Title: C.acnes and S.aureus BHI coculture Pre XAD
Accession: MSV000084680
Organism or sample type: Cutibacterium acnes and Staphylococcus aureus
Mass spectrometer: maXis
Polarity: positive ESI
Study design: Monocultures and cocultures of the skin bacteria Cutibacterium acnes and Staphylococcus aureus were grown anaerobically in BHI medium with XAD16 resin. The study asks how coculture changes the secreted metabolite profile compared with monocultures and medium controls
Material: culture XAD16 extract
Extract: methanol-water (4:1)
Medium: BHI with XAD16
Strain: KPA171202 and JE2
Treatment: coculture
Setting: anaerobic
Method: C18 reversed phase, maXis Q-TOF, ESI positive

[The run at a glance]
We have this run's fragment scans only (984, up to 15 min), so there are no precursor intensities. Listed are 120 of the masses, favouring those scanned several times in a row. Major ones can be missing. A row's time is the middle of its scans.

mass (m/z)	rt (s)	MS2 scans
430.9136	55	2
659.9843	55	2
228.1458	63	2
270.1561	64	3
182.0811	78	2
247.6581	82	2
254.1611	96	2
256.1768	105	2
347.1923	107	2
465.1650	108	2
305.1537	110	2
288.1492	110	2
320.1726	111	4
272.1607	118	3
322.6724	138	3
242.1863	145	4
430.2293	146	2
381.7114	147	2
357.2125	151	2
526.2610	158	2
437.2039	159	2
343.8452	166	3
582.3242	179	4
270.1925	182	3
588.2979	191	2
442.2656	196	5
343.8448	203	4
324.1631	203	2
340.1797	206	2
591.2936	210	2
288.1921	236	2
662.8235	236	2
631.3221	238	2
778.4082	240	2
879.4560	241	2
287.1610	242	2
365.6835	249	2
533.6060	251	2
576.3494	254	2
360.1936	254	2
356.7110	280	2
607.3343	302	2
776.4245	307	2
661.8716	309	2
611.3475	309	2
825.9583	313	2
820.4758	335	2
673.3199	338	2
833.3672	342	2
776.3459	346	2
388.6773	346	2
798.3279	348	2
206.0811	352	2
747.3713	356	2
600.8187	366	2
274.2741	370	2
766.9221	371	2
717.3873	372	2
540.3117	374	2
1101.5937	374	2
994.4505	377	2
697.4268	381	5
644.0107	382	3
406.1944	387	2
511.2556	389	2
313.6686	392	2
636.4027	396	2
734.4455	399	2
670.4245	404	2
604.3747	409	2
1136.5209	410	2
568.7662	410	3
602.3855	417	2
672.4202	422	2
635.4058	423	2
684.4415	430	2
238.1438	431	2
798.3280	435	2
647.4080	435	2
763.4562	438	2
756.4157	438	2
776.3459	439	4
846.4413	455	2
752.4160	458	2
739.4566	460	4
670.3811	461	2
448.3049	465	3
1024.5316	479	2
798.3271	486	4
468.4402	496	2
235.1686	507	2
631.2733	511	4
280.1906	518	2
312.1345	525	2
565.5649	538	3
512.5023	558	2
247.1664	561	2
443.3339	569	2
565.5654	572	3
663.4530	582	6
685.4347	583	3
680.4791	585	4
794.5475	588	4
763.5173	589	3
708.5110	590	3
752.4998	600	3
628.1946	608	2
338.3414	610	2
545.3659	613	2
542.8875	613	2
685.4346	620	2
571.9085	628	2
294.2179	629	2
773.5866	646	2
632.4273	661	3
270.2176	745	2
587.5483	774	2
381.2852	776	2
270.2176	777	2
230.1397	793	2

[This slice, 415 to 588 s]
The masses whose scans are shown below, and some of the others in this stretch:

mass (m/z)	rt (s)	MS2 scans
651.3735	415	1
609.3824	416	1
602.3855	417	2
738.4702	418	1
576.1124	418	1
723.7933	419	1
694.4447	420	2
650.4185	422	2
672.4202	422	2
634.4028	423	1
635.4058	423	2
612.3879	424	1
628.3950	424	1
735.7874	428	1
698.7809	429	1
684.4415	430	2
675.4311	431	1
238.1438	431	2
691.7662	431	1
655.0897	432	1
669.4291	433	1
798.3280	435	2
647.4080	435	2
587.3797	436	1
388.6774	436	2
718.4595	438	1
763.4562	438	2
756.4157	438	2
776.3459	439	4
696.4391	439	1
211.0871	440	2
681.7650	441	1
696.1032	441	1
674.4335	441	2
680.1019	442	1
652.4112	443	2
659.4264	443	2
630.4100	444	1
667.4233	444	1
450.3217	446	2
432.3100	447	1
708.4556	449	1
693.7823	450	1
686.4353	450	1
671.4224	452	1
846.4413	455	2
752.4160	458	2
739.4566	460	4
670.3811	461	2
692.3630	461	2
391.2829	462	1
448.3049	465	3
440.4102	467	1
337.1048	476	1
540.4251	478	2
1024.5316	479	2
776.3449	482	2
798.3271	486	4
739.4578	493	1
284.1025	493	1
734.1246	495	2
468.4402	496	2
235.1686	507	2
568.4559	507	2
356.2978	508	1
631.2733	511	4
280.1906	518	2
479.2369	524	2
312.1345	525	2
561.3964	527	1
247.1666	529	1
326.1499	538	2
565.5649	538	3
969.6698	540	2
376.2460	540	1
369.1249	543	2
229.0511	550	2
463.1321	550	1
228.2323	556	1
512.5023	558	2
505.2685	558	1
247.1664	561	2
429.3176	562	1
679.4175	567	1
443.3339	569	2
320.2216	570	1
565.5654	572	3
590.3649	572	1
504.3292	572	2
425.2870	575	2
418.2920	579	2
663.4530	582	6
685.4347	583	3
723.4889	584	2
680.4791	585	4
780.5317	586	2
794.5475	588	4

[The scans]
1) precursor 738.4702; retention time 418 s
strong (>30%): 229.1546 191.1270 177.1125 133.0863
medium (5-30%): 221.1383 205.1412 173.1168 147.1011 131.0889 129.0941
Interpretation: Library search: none. Formula: undetermined. By mass alone: 133.0863 C6H13O3+.

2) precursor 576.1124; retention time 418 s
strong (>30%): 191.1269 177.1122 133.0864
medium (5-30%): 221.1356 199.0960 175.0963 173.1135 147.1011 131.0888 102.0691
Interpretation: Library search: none. Formula: undetermined. By mass alone: 133.0864 C6H13O3+.

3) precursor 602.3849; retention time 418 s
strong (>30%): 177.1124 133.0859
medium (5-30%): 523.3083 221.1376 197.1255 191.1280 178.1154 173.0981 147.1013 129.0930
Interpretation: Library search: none. Formula: undetermined. By mass alone: 147.1013 C7H15O3+, 133.0859 C6H13O3+.

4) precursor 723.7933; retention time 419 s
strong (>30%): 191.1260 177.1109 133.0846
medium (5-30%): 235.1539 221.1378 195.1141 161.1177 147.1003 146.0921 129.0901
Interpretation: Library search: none. Formula: undetermined. By mass alone: 161.1177 C8H17O3+, 146.0921 C5H12N3O2+.

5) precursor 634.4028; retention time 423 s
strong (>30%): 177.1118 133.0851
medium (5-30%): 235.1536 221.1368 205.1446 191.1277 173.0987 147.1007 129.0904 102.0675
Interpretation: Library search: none. Formula: undetermined.

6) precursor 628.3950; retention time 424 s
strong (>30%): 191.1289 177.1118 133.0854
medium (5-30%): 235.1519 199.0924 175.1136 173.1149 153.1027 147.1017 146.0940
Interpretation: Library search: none. Formula: undetermined. By mass alone: 153.1027 C8H13N2O+, 147.1017 C7H15O3+.

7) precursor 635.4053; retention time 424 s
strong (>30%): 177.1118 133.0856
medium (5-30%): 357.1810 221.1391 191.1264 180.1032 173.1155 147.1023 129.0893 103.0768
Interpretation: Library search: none. Formula: undetermined. By mass alone: 147.1023 C7H15O3+, 133.0856 C6H13O3+.

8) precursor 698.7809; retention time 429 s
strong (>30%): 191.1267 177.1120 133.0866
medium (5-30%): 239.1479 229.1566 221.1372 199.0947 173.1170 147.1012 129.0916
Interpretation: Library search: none. Formula: undetermined. By mass alone: 173.1170 C9H17O3+, 133.0866 C6H13O3+, 129.0916 C7H13O2+.

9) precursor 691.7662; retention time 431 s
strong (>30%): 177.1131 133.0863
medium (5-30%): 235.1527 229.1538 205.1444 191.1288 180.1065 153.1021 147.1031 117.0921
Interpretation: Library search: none. Formula: undetermined. By mass alone: 153.1021 C8H13N2O+, 133.0863 C6H13O3+.

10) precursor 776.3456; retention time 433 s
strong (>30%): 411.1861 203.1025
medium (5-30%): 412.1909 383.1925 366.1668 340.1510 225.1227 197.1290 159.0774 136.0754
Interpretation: Ion C35H50N7O13+, likely [M+H]+ of C35H49N7O13; structure open. Estimated probability 0.94. Likely class: Polypeptides.
Ranked candidates for C35H49N7O13 [M+H]+:
CC(C)CC(NC(=O)C1CCC(=O)N1)C(=O)NC(CC(=O)O)C(=O)NC(C)C(=O)NC(Cc1ccc(O)cc1)C(=O)N1CCCC1C(=O)NC(CO)C(=O)O (in silico), p=0.10
none of these, p=0.90
Peaks:
136.0754 C8H10NO+
159.0774 C6H11N2O3+
197.1290 C10H17N2O2+
203.1025 C8H15N2O4+
225.1227 C11H17N2O3+

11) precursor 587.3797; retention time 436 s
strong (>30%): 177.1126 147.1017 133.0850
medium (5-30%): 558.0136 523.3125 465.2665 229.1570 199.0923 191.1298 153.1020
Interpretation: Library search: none. Formula: undetermined. By mass alone: 153.1020 C8H13N2O+, 147.1017 C7H15O3+.

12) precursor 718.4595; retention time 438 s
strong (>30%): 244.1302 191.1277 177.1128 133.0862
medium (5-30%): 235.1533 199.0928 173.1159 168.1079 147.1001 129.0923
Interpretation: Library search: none. Formula: undetermined. By mass alone: 133.0862 C6H13O3+.

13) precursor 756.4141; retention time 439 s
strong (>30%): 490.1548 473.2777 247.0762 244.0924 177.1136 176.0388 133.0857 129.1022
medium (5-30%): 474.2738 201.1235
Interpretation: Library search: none. Formula: undetermined. By mass alone: 133.0857 C6H13O3+, 129.1022 C6H13N2O+.

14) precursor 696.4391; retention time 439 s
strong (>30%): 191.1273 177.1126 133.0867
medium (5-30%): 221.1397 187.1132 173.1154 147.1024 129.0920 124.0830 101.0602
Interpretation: [M+NH4]+ of C30H62O16, probably HO-PEG15-OH, OCCOCCOCCOCCOCCOCCOCCOCCOCCOCCOCCOCCOCCOCCOCCO. A better scan would help confirm this. Estimated probability 0.77.
Ranked candidates for C30H62O16 [M+NH4]+:
HO-PEG15-OH, OCCOCCOCCOCCOCCOCCOCCOCCOCCOCCOCCOCCOCCOCCOCCO, p=0.77
none of these, p=0.23
Peaks:
101.0602 C5H9O2+
129.0920 C7H13O2+
133.0867 C6H13O3+
147.1024 C7H15O3+
177.1126 C8H17O4+
191.1273 C9H19O4+

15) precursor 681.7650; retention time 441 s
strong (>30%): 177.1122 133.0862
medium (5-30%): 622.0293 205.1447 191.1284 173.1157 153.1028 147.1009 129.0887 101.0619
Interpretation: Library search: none. Formula: undetermined. By mass alone: 153.1028 C8H13N2O+, 133.0862 C6H13O3+.

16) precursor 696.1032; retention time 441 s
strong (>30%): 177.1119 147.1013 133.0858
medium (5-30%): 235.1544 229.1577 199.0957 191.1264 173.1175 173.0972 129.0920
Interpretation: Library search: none. Formula: undetermined. By mass alone: 173.1175 C9H17O3+, 147.1013 C7H15O3+, 133.0858 C6H13O3+.

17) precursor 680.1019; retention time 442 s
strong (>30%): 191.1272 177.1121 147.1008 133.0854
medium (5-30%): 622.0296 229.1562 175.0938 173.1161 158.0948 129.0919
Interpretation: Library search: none. Formula: undetermined.

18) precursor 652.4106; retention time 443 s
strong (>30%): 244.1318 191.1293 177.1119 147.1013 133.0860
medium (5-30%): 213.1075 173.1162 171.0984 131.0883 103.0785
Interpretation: Tentatively HO-PEG14-OH, OCCOCCOCCOCCOCCOCCOCCOCCOCCOCCOCCOCCOCCOCCO or a related isomer (C28H58O15, [M+NH4]+).

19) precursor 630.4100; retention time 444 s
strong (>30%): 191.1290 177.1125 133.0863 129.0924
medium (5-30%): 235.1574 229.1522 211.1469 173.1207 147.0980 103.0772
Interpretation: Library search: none. Formula: undetermined. By mass alone: 133.0863 C6H13O3+.

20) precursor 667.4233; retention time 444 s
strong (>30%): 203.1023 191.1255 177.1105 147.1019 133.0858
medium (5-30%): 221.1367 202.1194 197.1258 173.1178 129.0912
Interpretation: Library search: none. Formula: undetermined. By mass alone: 173.1178 C9H17O3+, 147.1019 C7H15O3+, 133.0858 C6H13O3+, 129.0912 C7H13O2+.

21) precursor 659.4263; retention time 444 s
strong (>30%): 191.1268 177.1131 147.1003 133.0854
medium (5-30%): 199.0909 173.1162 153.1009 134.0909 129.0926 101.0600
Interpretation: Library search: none. Formula: undetermined. By mass alone: 101.0600 C5H9O2+.

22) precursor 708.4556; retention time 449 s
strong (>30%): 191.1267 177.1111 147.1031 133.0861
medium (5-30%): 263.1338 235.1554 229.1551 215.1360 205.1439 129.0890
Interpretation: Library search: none. Formula: undetermined. By mass alone: 133.0861 C6H13O3+.

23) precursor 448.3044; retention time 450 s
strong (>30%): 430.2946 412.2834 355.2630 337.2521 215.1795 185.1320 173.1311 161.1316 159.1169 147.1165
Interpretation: Ion C26H42NO5+, likely [M+H]+ of C26H41NO5; structure open. Estimated probability 0.81. Likely class: Steroids and steroid derivatives.
Peaks:
147.1165 C11H15+
159.1169 C12H15+
185.1320 C14H17+
215.1795 C16H23+
337.2521 C24H33O+
355.2630 C24H35O2+ (loss of C2H7NO3)
430.2946 C26H40NO4+ (loss of H2O)

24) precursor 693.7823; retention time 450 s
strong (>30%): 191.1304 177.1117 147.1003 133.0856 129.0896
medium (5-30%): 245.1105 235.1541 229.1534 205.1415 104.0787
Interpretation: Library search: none. Formula: undetermined. By mass alone: 133.0856 C6H13O3+.

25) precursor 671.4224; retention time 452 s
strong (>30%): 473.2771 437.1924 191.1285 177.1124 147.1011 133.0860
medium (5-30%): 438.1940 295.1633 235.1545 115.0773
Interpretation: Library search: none. Formula: undetermined. By mass alone: 133.0860 C6H13O3+.

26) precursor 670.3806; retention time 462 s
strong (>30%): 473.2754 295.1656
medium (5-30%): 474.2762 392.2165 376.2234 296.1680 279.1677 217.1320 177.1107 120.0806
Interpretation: Ion C35H52N5O8+, likely [M+H]+ of C35H51N5O8; structure open. Estimated probability 0.94.
Peaks:
120.0806 C8H10N+
295.1656 C15H23N2O4+
376.2234 C20H30N3O4+
473.2754 C25H37N4O5+

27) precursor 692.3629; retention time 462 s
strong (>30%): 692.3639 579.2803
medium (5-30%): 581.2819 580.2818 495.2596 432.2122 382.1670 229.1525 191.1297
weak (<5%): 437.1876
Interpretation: Comes out with scan 26, and the two masses fit one molecule, C35H51N5O8, as [M+H]+ there and [M+Na]+ here. That would make the ion C35H51N5NaO8+.
Peaks:
191.1297 C10H15N4+
229.1525 C9H22N2NaO3+
692.3639 C35H51N5NaO8+ (precursor)

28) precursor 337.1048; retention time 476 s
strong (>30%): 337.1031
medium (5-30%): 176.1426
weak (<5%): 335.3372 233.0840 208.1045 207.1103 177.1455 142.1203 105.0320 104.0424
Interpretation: The ion is C18H18NaO5+. Another ion of the same compound would help confirm this.

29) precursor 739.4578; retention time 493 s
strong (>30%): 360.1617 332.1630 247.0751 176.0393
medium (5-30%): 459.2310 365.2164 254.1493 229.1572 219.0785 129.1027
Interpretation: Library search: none. Formula: undetermined. By mass alone: 129.1027 C6H13N2O+.

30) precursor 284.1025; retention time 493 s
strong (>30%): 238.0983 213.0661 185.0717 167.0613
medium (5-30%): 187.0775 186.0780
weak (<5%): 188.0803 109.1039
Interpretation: Ion C15H14N3O3+, likely [M+H]+ of C15H13N3O3; structure open. Estimated probability 0.97.
Ranked candidates for C15H13N3O3 [M+H]+:
2-(9H-pyrido[3,4-b]indole-3-carbonylamino)propanoic acid, CC(NC(=O)c1cc2c(cn1)[nH]c1ccccc12)C(=O)O, p=0.51
CC(NC(=O)c1nccc2c1[nH]c1ccccc12)C(=O)O (in silico), p=0.08
none of these, p=0.41
Peaks:
167.0613 C11H7N2+
185.0717 C11H9N2O+ (loss of C4H5NO2)
213.0661 C12H9N2O2+ (loss of C3H5NO)
238.0983 C14H12N3O+ (loss of CH2O2)

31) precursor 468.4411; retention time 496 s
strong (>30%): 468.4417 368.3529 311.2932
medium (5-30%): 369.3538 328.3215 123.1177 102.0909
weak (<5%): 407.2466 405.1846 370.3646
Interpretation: Tentatively CCCCCCCCCCCCCCCCCC(=O)OCCN1C(C)(C)CC(O)CC1(C)C or a related isomer (C29H57NO3, [M+H]+). A better scan would help confirm this. Estimated probability 0.65.
Peaks:
102.0909 C5H12NO+
123.1177 C9H15+
328.3215 C20H42NO2+
368.3529 C23H46NO2+
468.4417 C29H58NO3+ (precursor)

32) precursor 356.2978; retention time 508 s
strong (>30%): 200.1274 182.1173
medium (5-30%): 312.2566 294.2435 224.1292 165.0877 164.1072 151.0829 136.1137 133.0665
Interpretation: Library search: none. Formula: undetermined.

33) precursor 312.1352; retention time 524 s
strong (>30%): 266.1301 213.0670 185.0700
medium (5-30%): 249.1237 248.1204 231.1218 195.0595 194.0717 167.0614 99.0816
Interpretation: Ion formula probably C17H18N3O3+. A better scan would help confirm this.

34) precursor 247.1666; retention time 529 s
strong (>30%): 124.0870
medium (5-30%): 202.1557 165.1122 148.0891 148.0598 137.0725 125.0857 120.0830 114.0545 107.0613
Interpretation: Ion formula probably C12H19N6+. Another ion of the same compound would help confirm this. Estimated probability 0.66.
Peaks:
107.0613 C6H7N2+
124.0870 C6H10N3+

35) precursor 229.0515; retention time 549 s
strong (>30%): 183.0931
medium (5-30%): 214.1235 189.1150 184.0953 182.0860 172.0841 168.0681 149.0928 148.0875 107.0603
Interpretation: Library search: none. Formula: undetermined.

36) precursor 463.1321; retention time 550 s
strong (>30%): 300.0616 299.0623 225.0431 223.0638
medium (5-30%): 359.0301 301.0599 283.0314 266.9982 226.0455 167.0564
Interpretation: Likely siloxane background ion. Estimated probability 0.92.

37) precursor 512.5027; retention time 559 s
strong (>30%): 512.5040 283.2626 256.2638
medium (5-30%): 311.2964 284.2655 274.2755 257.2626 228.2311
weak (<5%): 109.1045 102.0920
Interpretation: The ion is C32H66NO3+. A better scan would help confirm this. Estimated probability 0.91.
Peaks:
102.0920 C5H12NO+
256.2638 C16H34NO+
283.2626 C18H35O2+
512.5040 C32H66NO3+ (precursor)

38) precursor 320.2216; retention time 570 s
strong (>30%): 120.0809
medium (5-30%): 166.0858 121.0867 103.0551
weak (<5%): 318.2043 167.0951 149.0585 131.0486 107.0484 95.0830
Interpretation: Level 2: Phe-C10:0 | C19H29NO3 | [M+H]+ | CCCCCCCCCC(=O)NC(Cc1ccccc1)C(=O)O.
Peaks:
103.0551 C8H7+
107.0484 C7H7O+
120.0809 C8H10N+ phenylalanine immonium
131.0486 C9H7O+
166.0858 C9H12NO2+

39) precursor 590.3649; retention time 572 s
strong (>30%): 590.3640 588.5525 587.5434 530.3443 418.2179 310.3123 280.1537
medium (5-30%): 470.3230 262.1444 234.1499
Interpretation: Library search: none. Formula: undetermined. Losses from the precursor: C2H4O2 to 530.3443.

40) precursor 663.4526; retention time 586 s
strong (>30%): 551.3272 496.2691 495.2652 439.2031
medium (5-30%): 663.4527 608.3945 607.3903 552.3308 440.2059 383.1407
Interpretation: C42H63O4P, seen as [M+H]+. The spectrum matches Tris(2,4-di-tert-butylphenyl)phosphate, O(c1ccc(C(C)(C)C)cc1C(C)(C)C)P(=O)(Oc1ccc(C(C)(C)C)cc1C(C)(C)C)Oc1ccc(C(C)(C)C)cc1C(C)(C)C (MSI level 2).
Peaks:
383.1407 C22H24O4P+
439.2031 C26H32O4P+
495.2652 C30H40O4P+
551.3272 C34H48O4P+
607.3903 C38H56O4P+ (loss of C4H8)
663.4527 C42H64O4P+ (precursor)

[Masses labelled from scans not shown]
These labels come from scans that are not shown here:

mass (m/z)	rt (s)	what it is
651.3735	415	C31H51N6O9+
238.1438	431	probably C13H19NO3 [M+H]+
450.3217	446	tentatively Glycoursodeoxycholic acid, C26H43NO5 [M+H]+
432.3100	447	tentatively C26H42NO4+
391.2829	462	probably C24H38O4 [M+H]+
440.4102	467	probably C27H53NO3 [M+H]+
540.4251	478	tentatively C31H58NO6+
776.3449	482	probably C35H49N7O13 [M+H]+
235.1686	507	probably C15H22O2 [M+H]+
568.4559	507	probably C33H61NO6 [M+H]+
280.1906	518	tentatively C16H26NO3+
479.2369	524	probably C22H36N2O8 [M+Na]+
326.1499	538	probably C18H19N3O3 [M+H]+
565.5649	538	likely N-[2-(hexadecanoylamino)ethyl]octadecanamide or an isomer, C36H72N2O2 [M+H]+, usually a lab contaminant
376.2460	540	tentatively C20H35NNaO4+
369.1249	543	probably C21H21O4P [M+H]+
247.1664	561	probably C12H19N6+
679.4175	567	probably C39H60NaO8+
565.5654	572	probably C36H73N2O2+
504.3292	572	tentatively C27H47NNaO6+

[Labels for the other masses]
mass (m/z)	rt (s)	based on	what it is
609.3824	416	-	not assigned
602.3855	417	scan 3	not assigned
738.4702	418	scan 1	not assigned
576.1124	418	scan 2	not assigned
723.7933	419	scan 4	not assigned
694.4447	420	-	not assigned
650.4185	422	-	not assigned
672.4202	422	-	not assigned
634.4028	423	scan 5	not assigned
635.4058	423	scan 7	not assigned
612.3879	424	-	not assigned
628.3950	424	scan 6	not assigned
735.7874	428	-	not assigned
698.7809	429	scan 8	not assigned
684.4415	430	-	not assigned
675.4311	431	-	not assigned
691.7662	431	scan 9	not assigned
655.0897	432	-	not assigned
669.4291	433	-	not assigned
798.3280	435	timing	probably [M+Na]+ of the molecule that gives 776.3459 (C35H49N7O13)
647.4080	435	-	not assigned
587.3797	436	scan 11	not assigned
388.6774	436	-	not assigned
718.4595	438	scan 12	not assigned
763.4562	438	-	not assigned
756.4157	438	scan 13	not assigned
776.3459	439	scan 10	probably C35H49N7O13 [M+H]+
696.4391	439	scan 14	likely HO-PEG15-OH, C30H62O16 [M+NH4]+, usually a lab contaminant
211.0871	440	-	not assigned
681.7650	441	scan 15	not assigned
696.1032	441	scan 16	not assigned
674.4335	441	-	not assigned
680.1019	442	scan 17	not assigned
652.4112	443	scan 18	tentatively HO-PEG14-OH or an isomer, C28H58O15 [M+NH4]+, usually a lab contaminant
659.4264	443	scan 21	not assigned
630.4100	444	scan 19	not assigned
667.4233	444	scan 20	not assigned
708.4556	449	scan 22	not assigned
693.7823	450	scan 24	not assigned
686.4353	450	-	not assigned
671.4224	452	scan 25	not assigned
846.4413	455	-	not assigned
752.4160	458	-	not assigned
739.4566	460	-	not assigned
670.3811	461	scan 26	probably C35H51N5O8 [M+H]+
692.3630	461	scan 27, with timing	probably [M+Na]+ of the molecule that gives 670.3811 (C35H51N5O8)
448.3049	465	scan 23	probably C26H41NO5 [M+H]+
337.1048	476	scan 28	probably C18H18NaO5+
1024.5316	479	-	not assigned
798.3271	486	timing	probably [M+Na]+ of the molecule that gives 776.3449 (C35H49N7O13)
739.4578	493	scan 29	not assigned
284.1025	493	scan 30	probably C15H13N3O3 [M+H]+
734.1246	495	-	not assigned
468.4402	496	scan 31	tentatively CCCCCCCCCCCCCCCCCC(=O)OCCN1C(C)(C)CC(O)CC1(C)C or an isomer, C29H57NO3 [M+H]+, usually a lab contaminant
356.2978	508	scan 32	not assigned
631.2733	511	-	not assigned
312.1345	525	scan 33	tentatively C17H18N3O3+
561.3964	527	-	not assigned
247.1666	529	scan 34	tentatively C12H19N6+
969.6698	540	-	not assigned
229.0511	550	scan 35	not assigned
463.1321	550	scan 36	probably a siloxane background ion
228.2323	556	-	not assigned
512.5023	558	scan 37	probably C32H66NO3+
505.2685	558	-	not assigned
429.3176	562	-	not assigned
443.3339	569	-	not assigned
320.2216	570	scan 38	putatively Phe-C10:0, C19H29NO3 [M+H]+
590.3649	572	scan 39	not assigned
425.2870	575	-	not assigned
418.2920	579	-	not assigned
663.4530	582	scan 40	putatively Tris(2,4-di-tert-butylphenyl)phosphate, C42H63O4P [M+H]+, usually a lab contaminant
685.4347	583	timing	probably [M+Na]+ of the molecule that gives 663.4530 (putatively Tris(2,4-di-tert-butylphenyl)phosphate), usually a lab contaminant
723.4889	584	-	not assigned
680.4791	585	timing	probably [M+NH4]+ of the molecule that gives 663.4530 (putatively Tris(2,4-di-tert-butylphenyl)phosphate), usually a lab contaminant
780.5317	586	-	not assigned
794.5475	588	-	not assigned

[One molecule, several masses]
- At 439 s, 2 masses probably come from one molecule, C35H49N7O13: 776.3459 [M+H]+ and 798.3280 [M+Na]+.
- At 461 s, 2 masses probably come from one molecule, C35H51N5O8: 670.3811 [M+H]+ and 692.3630 [M+Na]+.
- At 482 s, 2 masses probably come from one molecule, C35H49N7O13: 776.3449 [M+H]+ and 798.3271 [M+Na]+.
- At 582 s, 3 masses probably come from one molecule, putatively Tris(2,4-di-tert-butylphenyl)phosphate (C42H63O4P), usually a lab contaminant: 663.4530 [M+H]+, 685.4347 [M+Na]+ and 680.4791 [M+NH4]+.